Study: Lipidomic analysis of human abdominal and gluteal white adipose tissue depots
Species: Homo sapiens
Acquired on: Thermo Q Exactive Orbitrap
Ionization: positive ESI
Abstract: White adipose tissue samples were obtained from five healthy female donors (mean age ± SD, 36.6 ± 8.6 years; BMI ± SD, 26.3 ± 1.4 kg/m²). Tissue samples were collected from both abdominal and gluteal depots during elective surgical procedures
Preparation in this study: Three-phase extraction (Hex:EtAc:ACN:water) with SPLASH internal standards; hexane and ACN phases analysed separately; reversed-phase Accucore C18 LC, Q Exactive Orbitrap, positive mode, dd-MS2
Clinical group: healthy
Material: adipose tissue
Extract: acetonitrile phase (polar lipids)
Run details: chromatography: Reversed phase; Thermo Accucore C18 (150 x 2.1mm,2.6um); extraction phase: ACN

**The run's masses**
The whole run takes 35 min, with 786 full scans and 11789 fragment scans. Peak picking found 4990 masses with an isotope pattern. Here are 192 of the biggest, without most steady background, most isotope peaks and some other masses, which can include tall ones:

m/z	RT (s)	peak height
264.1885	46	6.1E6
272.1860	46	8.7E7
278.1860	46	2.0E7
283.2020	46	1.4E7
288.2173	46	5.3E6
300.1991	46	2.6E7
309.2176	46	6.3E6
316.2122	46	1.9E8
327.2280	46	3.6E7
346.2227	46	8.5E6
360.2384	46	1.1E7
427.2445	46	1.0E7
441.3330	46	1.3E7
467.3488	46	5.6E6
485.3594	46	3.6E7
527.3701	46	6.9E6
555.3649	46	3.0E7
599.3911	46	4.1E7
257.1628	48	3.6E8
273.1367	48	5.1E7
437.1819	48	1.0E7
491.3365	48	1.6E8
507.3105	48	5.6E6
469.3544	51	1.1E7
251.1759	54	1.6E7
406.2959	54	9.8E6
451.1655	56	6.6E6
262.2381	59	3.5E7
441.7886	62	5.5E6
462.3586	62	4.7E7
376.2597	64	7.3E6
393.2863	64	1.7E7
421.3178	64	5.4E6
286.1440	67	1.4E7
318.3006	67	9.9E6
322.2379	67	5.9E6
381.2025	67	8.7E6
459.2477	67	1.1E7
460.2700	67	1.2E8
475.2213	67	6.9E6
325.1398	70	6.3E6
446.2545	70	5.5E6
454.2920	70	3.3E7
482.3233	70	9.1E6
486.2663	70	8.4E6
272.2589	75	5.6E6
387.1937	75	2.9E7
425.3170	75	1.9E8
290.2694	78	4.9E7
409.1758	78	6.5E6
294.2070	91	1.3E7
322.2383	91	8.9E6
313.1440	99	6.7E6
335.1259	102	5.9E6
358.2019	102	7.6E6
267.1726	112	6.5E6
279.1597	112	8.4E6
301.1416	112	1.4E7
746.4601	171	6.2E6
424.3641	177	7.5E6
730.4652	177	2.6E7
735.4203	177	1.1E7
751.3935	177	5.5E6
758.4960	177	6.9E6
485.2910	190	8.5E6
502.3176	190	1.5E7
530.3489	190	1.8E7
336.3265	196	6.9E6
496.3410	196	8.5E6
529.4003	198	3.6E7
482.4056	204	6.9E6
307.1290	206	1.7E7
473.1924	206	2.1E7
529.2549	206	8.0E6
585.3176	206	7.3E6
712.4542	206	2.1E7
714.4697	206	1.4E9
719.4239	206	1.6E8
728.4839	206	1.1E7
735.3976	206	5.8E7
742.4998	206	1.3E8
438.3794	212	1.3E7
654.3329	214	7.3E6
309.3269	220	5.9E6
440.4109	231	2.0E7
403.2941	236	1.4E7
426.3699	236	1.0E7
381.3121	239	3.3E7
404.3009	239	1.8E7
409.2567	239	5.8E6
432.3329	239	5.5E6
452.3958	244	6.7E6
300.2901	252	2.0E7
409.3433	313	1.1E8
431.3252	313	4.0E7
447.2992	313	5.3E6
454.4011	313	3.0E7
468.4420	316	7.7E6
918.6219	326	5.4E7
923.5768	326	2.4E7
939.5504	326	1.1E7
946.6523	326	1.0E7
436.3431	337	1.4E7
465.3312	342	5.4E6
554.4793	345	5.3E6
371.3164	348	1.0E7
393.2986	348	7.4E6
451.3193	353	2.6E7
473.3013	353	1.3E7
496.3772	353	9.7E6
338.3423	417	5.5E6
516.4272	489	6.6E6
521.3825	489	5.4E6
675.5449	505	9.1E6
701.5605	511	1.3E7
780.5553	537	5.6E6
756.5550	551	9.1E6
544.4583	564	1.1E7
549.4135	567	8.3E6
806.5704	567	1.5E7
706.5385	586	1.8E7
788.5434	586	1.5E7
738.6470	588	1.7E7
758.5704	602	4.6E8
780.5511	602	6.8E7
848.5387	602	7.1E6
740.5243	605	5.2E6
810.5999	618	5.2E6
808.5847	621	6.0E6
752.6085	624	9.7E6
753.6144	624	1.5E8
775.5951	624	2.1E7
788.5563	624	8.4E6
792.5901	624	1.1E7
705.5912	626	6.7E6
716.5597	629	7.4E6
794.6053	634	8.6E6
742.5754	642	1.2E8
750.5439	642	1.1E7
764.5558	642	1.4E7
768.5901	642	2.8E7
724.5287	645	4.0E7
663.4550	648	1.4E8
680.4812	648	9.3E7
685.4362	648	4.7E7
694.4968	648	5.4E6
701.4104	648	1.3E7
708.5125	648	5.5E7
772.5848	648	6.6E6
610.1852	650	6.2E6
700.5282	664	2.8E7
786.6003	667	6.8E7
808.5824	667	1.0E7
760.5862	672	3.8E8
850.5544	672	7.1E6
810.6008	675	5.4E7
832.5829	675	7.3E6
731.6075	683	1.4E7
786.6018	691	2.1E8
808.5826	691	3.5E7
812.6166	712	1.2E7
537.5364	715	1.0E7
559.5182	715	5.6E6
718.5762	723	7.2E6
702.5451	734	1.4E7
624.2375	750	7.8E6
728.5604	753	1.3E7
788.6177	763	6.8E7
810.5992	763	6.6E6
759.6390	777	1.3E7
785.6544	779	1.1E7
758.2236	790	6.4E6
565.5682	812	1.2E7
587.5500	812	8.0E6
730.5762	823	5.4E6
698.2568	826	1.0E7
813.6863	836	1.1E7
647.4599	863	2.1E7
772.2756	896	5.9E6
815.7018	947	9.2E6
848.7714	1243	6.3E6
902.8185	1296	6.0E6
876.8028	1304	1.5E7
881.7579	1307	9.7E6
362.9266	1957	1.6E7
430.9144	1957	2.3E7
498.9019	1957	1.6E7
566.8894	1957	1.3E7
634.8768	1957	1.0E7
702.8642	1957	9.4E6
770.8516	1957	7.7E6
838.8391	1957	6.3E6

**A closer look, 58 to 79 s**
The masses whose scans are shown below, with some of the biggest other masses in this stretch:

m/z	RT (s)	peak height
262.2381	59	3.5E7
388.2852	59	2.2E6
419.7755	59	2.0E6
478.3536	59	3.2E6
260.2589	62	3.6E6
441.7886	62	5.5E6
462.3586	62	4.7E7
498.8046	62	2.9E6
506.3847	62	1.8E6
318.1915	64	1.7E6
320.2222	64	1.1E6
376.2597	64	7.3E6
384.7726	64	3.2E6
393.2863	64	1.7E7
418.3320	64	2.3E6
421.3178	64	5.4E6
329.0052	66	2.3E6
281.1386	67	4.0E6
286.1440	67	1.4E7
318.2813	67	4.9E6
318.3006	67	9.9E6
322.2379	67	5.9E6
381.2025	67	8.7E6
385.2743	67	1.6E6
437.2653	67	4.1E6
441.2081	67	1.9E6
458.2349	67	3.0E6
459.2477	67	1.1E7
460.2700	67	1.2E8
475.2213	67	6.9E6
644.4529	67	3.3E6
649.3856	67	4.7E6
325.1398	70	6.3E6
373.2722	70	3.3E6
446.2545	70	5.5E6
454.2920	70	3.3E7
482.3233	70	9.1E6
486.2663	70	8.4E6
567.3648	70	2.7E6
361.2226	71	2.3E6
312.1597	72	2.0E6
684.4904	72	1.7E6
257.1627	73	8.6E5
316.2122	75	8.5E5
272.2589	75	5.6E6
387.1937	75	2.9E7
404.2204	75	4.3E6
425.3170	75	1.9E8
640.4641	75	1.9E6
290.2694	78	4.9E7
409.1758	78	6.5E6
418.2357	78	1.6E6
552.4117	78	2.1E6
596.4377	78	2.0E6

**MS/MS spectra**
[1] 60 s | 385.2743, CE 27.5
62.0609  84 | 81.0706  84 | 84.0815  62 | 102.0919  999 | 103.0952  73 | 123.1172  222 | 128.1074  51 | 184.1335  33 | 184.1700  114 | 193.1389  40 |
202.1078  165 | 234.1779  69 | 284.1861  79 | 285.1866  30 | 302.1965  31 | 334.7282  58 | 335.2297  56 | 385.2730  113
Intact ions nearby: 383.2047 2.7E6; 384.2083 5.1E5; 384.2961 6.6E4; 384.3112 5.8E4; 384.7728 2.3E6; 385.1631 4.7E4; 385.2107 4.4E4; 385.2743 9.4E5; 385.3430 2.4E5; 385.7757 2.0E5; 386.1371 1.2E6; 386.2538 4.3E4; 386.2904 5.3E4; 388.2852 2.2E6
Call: Small ions: 128.1074 C7H14NO+, 123.1172 C9H15+, 102.0919 C5H12NO+, 84.0815 C5H10N+, 81.0706 C6H9+.

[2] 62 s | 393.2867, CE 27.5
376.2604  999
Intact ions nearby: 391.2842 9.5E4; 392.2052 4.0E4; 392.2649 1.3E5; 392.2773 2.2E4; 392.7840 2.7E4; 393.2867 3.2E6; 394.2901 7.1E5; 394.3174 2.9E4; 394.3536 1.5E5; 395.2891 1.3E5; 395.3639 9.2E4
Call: Composition C21H37N4O3+; not identified further. This scan alone may not settle the call.
Peak formulas, by exact mass:
- 376.2604 = C21H34N3O3+ (loss of NH3)

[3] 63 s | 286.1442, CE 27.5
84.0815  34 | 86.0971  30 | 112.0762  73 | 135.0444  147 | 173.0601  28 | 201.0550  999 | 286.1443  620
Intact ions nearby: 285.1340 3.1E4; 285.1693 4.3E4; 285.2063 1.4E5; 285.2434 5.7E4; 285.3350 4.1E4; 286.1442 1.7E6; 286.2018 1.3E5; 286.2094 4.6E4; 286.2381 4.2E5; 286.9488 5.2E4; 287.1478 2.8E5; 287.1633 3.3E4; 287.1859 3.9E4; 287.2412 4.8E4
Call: [M+H]+, C17H19NO3, O=C(C=CC=Cc1ccc2c(c1)OCO2)N1CCCCC1, Piperine [level 2]. (Alkaloids and derivatives).
Peak formulas, by exact mass:
- 286.1443 = C17H20NO3+ precursor
- 201.0550 = C12H9O3+ (*C(=O)C=CC=Cc1ccc2c(c1)OCO2)
- 173.0601 = C11H9O2+ (*C=CC=Cc1ccc2c(c1)OCO2)
- 135.0444 = C8H7O2+
- 112.0762 = C6H10NO+ (*C(=O)N1CCCCC1)
- 86.0971 = C5H12N+ (*N1CCCCC1)
- 84.0815 = C5H10N+ tetrahydropyridinium (piperidine type)

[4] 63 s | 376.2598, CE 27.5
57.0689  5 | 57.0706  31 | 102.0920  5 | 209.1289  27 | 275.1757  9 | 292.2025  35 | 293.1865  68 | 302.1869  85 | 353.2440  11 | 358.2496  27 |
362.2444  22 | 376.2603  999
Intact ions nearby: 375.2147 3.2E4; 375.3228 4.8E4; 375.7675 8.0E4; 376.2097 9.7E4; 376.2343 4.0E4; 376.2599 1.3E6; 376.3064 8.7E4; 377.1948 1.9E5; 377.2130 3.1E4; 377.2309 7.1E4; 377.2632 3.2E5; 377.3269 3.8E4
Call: Comes out with scan 2, whose fragments include this mass, so it may be a piece formed before the scan. Without that clue: Composition C21H34N3O3+; not identified further.
Peak formulas, by exact mass:
- 376.2603 = C21H34N3O3+ precursor
- 362.2444 = C20H32N3O3+ (loss of CH2)
- 358.2496 = C21H32N3O2+ (loss of H2O)
- 302.1869 = C17H24N3O2+ (loss of C4H10O)
- 293.1865 = C16H25N2O3+ (loss of C5H9N)
- 292.2025 = C16H26N3O2+ (loss of C5H8O)
- 275.1757 = C16H23N2O2+
- 209.1289 = C11H17N2O2+
- 102.0920 = C5H12NO+
- 57.0706 = C4H9+

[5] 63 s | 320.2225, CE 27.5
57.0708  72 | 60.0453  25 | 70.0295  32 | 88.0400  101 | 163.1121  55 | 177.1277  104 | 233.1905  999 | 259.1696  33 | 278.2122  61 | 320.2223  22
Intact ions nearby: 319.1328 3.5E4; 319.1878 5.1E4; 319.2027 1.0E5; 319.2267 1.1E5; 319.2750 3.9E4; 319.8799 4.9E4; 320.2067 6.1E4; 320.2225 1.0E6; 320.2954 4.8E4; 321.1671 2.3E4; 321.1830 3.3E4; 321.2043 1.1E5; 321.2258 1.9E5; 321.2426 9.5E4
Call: Composition C19H30NO3+; not identified further.
Peak formulas, by exact mass:
- 320.2223 = C19H30NO3+ precursor
- 278.2122 = C17H28NO2+ (loss of C2H2O)
- 233.1905 = C16H25O+ (loss of C3H5NO2)
- 177.1277 = C12H17O+
- 163.1121 = C11H15O+
- 88.0400 = C3H6NO2+
- 57.0708 = C4H9+

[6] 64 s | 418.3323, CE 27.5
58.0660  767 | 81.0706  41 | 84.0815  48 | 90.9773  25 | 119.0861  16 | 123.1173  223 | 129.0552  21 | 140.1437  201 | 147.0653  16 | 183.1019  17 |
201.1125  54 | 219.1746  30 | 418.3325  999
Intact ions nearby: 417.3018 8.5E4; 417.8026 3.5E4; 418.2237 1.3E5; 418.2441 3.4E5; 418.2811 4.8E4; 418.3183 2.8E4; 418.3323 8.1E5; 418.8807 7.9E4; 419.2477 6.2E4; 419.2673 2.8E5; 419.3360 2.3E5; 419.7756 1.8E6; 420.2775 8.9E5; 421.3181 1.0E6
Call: Likely formula C26H43NO3 ([M+H]+, ion C26H44NO3+).
Peak formulas, by exact mass:
- 418.3325 = C26H44NO3+ precursor
- 140.1437 = C9H18N+
- 123.1173 = C9H15+
- 84.0815 = C5H10N+
- 81.0706 = C6H9+
- 58.0660 = C3H8N+
Candidates for C26H43NO3 [M+H]+, with the chance of each:
- CC1(C)CC(OC(=O)CCc2cc(C(C)(C)C)c(O)c(C(C)(C)C)c2)CC(C)(C)N1 (0.45)
- CC1(C)CC(OC(=O)CC(c2ccc(O)c(C(C)(C)C)c2)C(C)(C)C)CC(C)(C)N1 (0.04)
- CC(C(=O)OC1CC(C)(C)NC(C)(C)C1)c1cc(C(C)(C)C)c(O)c(C(C)(C)C)c1 (0.04)
- other (0.47)

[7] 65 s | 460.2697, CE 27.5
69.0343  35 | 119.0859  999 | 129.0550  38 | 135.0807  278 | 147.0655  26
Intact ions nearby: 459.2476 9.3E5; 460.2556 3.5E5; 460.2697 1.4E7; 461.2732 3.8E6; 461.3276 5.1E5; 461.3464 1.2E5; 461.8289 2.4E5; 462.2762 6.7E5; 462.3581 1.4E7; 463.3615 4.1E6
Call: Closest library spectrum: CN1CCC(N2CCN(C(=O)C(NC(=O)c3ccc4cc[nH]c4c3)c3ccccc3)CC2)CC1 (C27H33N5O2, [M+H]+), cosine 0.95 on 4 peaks; too weak to name it. Tentative formulas, best first: C26H38NO6+ 0.88. Assuming C26H38NO6+: fragment formulas: 135.0807 C9H11O+, 119.0859 C9H11+.

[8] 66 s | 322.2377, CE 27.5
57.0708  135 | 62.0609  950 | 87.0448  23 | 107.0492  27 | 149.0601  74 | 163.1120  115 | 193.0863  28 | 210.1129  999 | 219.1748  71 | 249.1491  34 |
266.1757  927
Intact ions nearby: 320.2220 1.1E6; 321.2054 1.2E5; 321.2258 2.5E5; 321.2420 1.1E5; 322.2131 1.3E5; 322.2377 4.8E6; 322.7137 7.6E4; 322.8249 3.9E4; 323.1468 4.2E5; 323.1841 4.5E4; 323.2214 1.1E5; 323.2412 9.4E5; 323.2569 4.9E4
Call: [M+H]+ of C19H31NO3; a weak lead is CC(C)(C)c1cc(CCC(=O)NCCO)cc(C(C)(C)C)c1O or something close to it.
Peak formulas, by exact mass:
- 266.1757 = C15H24NO3+ (loss of C4H8)
- 219.1748 = C15H23O+
- 210.1129 = C11H16NO3+
- 163.1120 = C11H15O+
- 149.0601 = C9H9O2+
- 62.0609 = C2H8NO+
- 57.0708 = C4H9+
Candidates for C19H31NO3 [M+H]+, with the chance of each:
- CC(C)(C)c1cc(CCC(=O)NCCO)cc(C(C)(C)C)c1O (0.40)
- CC(C)(C)c1cc(CCC(=O)OCCN)cc(C(C)(C)C)c1O (in silico) (0.05)
- other (0.55)

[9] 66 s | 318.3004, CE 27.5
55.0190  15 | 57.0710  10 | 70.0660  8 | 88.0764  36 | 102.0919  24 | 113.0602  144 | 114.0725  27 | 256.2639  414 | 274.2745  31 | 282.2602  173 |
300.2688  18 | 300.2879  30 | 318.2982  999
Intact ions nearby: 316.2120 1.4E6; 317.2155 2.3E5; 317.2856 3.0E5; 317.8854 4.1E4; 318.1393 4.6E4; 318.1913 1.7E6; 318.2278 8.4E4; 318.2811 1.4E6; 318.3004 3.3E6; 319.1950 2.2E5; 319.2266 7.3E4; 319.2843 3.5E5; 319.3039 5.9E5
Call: Small ions: 113.0602 C6H9O2+, 102.0919 C5H12NO+, 88.0764 C4H10NO+. The spectrum may be mixed.

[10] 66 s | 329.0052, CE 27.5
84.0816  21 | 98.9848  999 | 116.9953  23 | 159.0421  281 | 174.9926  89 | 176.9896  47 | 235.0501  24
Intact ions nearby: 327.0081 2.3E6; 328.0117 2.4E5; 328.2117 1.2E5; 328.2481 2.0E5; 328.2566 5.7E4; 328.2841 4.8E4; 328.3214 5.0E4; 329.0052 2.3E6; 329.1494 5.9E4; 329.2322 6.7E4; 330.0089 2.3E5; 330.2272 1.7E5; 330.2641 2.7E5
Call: Tentative composition C9H19Cl3O4P+. The selected precursor is its M+2 isotope peak.

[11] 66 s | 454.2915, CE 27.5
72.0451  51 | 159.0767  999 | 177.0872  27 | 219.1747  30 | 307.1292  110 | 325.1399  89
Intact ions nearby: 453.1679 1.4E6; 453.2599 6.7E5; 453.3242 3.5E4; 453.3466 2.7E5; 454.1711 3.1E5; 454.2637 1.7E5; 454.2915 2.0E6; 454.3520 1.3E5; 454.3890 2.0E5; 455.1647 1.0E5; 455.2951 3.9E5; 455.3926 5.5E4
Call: Likely formula C23H36N2O6 ([M+NH4]+, ion C23H40N3O6+). Class: Carboxylic acids and derivatives.
Peak formulas, by exact mass:
- 325.1399 = C15H21N2O6+
- 159.0767 = C6H11N2O3+
- 72.0451 = C3H6NO+
Candidates for C23H36N2O6 [M+NH4]+, with the chance of each:
- CC(C)(C)c1cc(CCC(=O)OCCNC(=O)C(=O)NCCO)cc(C(C)(C)C)c1O (in silico) (0.23)
- other (0.77)

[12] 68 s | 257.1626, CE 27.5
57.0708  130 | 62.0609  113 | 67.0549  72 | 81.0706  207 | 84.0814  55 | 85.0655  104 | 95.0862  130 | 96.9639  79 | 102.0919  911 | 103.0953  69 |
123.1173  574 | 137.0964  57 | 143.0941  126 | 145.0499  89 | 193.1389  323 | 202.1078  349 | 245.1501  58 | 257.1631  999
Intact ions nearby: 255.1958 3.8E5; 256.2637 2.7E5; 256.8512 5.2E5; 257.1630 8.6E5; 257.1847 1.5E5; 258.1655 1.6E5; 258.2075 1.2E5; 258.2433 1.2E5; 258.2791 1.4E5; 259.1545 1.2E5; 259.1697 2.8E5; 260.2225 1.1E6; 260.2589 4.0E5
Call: Small ions: 137.0964 C9H13O+, 123.1173 C9H15+, 102.0919 C5H12NO+, 95.0862 C7H11+, 85.0655 C5H9O+, 84.0814 C5H10N+, 81.0706 C6H9+, 67.0549 C5H7+.

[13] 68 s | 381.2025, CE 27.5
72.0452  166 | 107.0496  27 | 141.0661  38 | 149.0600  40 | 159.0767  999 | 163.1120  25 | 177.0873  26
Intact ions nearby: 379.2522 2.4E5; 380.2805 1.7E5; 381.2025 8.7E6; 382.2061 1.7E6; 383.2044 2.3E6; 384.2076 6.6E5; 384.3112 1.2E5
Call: Likely formula C19H28N2O6 ([M+H]+, ion C19H29N2O6+).
Peak formulas, by exact mass:
- 159.0767 = C6H11N2O3+
- 149.0600 = C9H9O2+
- 72.0452 = C3H6NO+

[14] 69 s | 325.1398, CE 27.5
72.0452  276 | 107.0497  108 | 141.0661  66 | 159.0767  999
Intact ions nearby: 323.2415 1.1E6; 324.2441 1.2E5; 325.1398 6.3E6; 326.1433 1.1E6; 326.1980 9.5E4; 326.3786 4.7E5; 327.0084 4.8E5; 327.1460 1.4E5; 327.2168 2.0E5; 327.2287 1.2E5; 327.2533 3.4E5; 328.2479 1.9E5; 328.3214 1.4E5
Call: Tentative composition C15H21N2O6+.
Peak formulas, by exact mass:
- 159.0767 = C6H11N2O3+
- 141.0661 = C6H9N2O2+
- 107.0497 = C7H7O+
- 72.0452 = C3H6NO+

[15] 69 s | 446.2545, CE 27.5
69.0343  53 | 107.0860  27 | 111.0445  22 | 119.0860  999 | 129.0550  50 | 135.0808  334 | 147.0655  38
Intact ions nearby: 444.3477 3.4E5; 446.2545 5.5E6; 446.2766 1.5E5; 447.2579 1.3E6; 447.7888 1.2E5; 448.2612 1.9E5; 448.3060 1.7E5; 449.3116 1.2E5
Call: Composition C25H36NO6+; not identified further.
Peak formulas, by exact mass:
- 135.0808 = C9H11O+
- 129.0550 = C6H9O3+
- 119.0860 = C9H11+
- 69.0343 = C4H5O+

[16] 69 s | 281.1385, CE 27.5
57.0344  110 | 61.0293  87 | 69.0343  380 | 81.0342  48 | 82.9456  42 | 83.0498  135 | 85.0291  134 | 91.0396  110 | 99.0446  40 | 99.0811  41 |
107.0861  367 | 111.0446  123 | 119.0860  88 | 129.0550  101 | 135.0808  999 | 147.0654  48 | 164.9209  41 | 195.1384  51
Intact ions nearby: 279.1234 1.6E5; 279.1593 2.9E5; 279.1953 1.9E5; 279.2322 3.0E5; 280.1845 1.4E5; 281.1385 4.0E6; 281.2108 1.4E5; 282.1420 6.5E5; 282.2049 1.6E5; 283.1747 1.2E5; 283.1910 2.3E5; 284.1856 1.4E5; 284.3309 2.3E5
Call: Composition C15H21O5+; not identified further.
Peak formulas, by exact mass:
- 195.1384 = C12H19O2+ (loss of C3H2O3)
- 147.0654 = C6H11O4+
- 135.0808 = C9H11O+
- 129.0550 = C6H9O3+
- 119.0860 = C9H11+
- 111.0446 = C6H7O2+
- 107.0861 = C8H11+
- 99.0811 = C6H11O+
- 91.0396 = C3H7O3+
- 85.0291 = C4H5O2+
- 83.0498 = C5H7O+
- 81.0342 = C5H5O+
- 69.0343 = C4H5O+
- 61.0293 = C2H5O2+
- 57.0344 = C3H5O+
Candidates for C15H22O6 [M+H-H2O]+, with the chance of each:
- Cc1ccc(C2OC(CO)C(O)C(C(O)CO)O2)cc1C (0.27)
- Cc1ccc(C2OCC(O)C(C(O)C(O)CO)O2)cc1C (0.09)
- Cc1ccc(C2OCC(O)C(C(O)C(O)CO)O2)c(C)c1 (0.07)
- other (0.57)

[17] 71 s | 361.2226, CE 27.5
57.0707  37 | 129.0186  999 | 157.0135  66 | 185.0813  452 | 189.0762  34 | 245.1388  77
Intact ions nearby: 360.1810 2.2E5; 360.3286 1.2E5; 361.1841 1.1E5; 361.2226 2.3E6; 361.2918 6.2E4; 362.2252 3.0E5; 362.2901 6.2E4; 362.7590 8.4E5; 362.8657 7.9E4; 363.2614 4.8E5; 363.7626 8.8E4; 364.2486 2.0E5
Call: Neutral formula C18H32O7 ([M+H]+); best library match Tributyl citrate, SMILES CCCCOC(=O)CC(O)(CC(=O)OCCCC)C(=O)OCCCC. No standard was run, so an isomer is possible. Class: Carboxylic acids and derivatives.
Peak formulas, by exact mass:
- 185.0813 = C9H13O4+
- 157.0135 = C6H5O5+
- 129.0186 = C5H5O4+
- 57.0707 = C4H9+ (*CCCC)

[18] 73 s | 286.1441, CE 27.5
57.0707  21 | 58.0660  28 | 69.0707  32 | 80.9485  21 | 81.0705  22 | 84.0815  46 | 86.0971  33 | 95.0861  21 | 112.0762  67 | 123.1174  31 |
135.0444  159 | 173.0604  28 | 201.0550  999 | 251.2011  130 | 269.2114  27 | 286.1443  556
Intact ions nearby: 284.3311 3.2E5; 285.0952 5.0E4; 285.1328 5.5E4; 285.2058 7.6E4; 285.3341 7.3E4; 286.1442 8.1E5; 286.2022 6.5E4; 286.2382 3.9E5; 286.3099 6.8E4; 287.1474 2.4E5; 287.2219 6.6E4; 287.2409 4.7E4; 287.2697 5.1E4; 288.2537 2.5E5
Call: [M+H]+ of Piperine (C17H19NO3); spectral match. c1c(C=CC=CC(=O)N2CCCCC2)ccc2c1OCO2. Belongs to Alkaloids and derivatives.
Peak formulas, by exact mass:
- 286.1443 = C17H20NO3+ precursor
- 201.0550 = C12H9O3+ (*C(=O)C=CC=Cc1ccc2c(c1)OCO2)
- 173.0604 = C11H9O2+ (*C=CC=Cc1ccc2c(c1)OCO2)
- 135.0444 = C8H7O2+
- 112.0762 = C6H10NO+ (*C(=O)N1CCCCC1)
- 86.0971 = C5H12N+ (*N1CCCCC1)
- 84.0815 = C5H10N+ tetrahydropyridinium (piperidine type)
- 69.0707 = C5H9+

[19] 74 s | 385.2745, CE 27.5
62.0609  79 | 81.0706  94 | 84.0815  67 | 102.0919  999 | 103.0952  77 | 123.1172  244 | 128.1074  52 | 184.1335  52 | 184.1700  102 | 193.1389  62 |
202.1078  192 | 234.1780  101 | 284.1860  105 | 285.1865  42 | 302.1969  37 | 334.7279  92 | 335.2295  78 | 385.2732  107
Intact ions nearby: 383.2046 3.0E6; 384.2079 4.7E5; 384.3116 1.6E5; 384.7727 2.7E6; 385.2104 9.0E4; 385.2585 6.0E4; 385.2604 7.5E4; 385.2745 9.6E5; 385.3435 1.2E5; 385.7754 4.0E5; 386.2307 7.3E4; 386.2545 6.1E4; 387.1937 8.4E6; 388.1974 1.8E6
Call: Small ions: 128.1074 C7H14NO+, 123.1172 C9H15+, 102.0919 C5H12NO+, 84.0815 C5H10N+, 81.0706 C6H9+.

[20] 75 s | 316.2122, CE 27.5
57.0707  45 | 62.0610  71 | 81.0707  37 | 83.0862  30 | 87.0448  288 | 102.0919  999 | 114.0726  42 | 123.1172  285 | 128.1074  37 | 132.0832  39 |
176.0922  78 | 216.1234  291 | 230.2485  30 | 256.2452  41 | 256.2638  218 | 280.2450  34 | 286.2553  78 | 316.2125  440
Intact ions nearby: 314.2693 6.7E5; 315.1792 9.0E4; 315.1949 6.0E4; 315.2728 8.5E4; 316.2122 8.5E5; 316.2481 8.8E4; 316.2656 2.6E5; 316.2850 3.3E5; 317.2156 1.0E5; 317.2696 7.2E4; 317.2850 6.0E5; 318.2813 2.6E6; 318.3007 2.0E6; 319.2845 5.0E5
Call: Tentative composition C16H30NO5+.
Peak formulas, by exact mass:
- 316.2125 = C16H30NO5+ precursor
- 216.1234 = C10H18NO4+
- 176.0922 = C7H14NO4+
- 123.1172 = C9H15+
- 102.0919 = C5H12NO+
- 87.0448 = C4H7O2+
- 62.0610 = C2H8NO+
- 57.0707 = C4H9+
Candidates for C16H29NO5 [M+H]+, with the chance of each:
- COC(=O)CCC(=O)OCCN1C(C)(C)CC(O)CC1(C)C (0.39)
- C=C(CC(=O)OC)OOCCN1C(C)(C)CC(O)CC1(C)C (0.06)
- other (0.55)

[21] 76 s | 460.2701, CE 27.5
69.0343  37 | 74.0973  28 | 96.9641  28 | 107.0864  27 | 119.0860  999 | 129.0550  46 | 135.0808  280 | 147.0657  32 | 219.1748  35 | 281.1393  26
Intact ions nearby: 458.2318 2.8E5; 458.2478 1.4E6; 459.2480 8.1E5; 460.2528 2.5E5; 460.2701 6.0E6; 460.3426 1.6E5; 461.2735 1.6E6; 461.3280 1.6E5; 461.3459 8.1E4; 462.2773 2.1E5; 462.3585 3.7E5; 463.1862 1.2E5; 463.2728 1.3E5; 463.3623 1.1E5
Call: The ion is best explained as C26H38NO6+.
Peak formulas, by exact mass:
- 135.0808 = C9H11O+
- 129.0550 = C6H9O3+
- 119.0860 = C9H11+

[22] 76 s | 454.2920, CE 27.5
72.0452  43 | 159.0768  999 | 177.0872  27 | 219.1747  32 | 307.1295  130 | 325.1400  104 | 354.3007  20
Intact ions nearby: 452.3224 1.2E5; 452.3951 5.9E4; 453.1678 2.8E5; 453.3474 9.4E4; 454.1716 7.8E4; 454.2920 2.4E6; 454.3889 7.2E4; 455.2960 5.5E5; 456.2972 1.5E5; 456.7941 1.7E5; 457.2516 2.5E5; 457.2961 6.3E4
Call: Likely formula C23H36N2O6 ([M+NH4]+, ion C23H40N3O6+). Class: Carboxylic acids and derivatives.
Peak formulas, by exact mass:
- 325.1400 = C15H21N2O6+
- 159.0768 = C6H11N2O3+
- 72.0452 = C3H6NO+
Candidates for C23H36N2O6 [M+NH4]+, with the chance of each:
- CC(C)(C)c1cc(CCC(=O)OCCNC(=O)C(=O)NCCO)cc(C(C)(C)C)c1O (in silico) (0.23)
- other (0.77)

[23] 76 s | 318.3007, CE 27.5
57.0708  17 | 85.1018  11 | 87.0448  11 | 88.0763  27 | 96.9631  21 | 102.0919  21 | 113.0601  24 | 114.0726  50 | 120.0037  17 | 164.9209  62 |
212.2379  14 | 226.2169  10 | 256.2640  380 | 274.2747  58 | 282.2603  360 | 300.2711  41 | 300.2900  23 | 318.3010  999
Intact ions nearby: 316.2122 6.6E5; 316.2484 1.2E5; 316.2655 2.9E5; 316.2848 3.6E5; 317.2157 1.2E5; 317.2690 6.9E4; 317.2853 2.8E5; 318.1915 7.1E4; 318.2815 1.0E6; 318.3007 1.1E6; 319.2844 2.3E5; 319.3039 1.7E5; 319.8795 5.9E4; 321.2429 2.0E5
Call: Composition C18H40NO3+; not identified further.

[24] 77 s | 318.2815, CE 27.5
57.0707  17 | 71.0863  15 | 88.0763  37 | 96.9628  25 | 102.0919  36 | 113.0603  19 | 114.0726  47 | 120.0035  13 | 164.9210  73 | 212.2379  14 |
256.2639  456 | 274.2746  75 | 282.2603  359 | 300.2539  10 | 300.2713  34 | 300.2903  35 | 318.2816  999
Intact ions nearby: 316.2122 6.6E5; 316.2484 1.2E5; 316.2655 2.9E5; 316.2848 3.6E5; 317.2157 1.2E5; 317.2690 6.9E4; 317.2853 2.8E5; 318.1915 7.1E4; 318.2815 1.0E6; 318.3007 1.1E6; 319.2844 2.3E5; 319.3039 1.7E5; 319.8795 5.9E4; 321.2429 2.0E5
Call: Tentative formulas, best first: C18H37FNO2+ 0.09. Losses from the precursor: 2 H2O to 282.2603. Small ions: 102.0919 C5H12NO+, 88.0763 C4H10NO+. The spectrum may be mixed.

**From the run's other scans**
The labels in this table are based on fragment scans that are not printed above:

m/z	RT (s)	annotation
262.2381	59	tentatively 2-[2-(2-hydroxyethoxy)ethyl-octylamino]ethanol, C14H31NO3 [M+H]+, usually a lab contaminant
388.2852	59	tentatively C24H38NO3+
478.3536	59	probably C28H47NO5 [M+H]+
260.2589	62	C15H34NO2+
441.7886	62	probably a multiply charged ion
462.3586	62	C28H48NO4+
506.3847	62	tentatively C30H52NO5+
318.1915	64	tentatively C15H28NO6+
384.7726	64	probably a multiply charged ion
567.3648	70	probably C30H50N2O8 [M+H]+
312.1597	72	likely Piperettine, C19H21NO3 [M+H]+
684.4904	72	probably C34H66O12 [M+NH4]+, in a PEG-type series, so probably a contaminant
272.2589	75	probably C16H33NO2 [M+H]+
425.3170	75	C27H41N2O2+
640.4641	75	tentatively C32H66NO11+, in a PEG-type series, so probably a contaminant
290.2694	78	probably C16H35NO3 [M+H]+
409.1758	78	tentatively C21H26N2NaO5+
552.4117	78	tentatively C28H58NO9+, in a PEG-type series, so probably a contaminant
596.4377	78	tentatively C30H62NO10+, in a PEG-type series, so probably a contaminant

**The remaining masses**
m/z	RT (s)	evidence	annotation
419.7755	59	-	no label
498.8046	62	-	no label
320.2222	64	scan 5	C19H30NO3+
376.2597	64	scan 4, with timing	C21H34N3O3+, probably an in-source fragment of the molecule that gives 393.2863 (C21H37N4O3+)
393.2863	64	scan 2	probably C21H37N4O3+
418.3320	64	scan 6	probably C26H43NO3 [M+H]+
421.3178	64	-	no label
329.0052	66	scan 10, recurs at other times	perhaps an isotope peak of C9H19Cl3O4P+ (perhaps background, or a peak's tail)
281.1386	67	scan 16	C15H21O5+
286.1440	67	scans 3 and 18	putatively Piperine, C17H19NO3 [M+H]+
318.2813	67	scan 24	no label
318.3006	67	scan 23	probably C18H40NO3+
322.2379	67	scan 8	tentatively CC(C)(C)c1cc(CCC(=O)NCCO)cc(C(C)(C)C)c1O or an isomer, C19H31NO3 [M+H]+, usually a lab contaminant
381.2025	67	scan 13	probably C19H28N2O6 [M+H]+
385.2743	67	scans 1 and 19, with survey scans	probably an isotope peak of 384.7726
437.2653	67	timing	probably [M+H]+ of the molecule that gives 454.2920 (C23H36N2O6)
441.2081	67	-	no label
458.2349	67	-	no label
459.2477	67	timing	probably [M+Na]+ of the molecule that gives 454.2920 (C23H36N2O6)
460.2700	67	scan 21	C26H38NO6+
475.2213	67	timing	probably [M+K]+ of the molecule that gives 454.2920 (C23H36N2O6)
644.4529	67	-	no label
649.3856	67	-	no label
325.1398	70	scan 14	tentatively C15H21N2O6+
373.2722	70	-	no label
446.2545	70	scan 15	C25H36NO6+
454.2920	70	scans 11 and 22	probably C23H36N2O6 [M+NH4]+
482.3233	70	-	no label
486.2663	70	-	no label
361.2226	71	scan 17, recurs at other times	putatively Tributyl citrate, C18H32O7 [M+H]+, usually a lab contaminant (perhaps background, or a peak's tail)
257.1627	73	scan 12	no label
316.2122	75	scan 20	tentatively C16H30NO5+
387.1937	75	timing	probably [M+H]+ of the molecule that gives 409.1758 (tentatively C21H26N2O5)
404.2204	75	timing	probably [M+NH4]+ of the molecule that gives 409.1758 (tentatively C21H26N2O5)
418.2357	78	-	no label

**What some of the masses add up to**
- At 70 s, 4 masses probably come from one molecule, C23H36N2O6: 454.2920 [M+NH4]+, 437.2653 [M+H]+, 459.2477 [M+Na]+ and 475.2213 [M+K]+.
- At 78 s, 3 masses probably come from one molecule, C21H26N2O5: 409.1758 [M+Na]+, 387.1937 [M+H]+ and 404.2204 [M+NH4]+.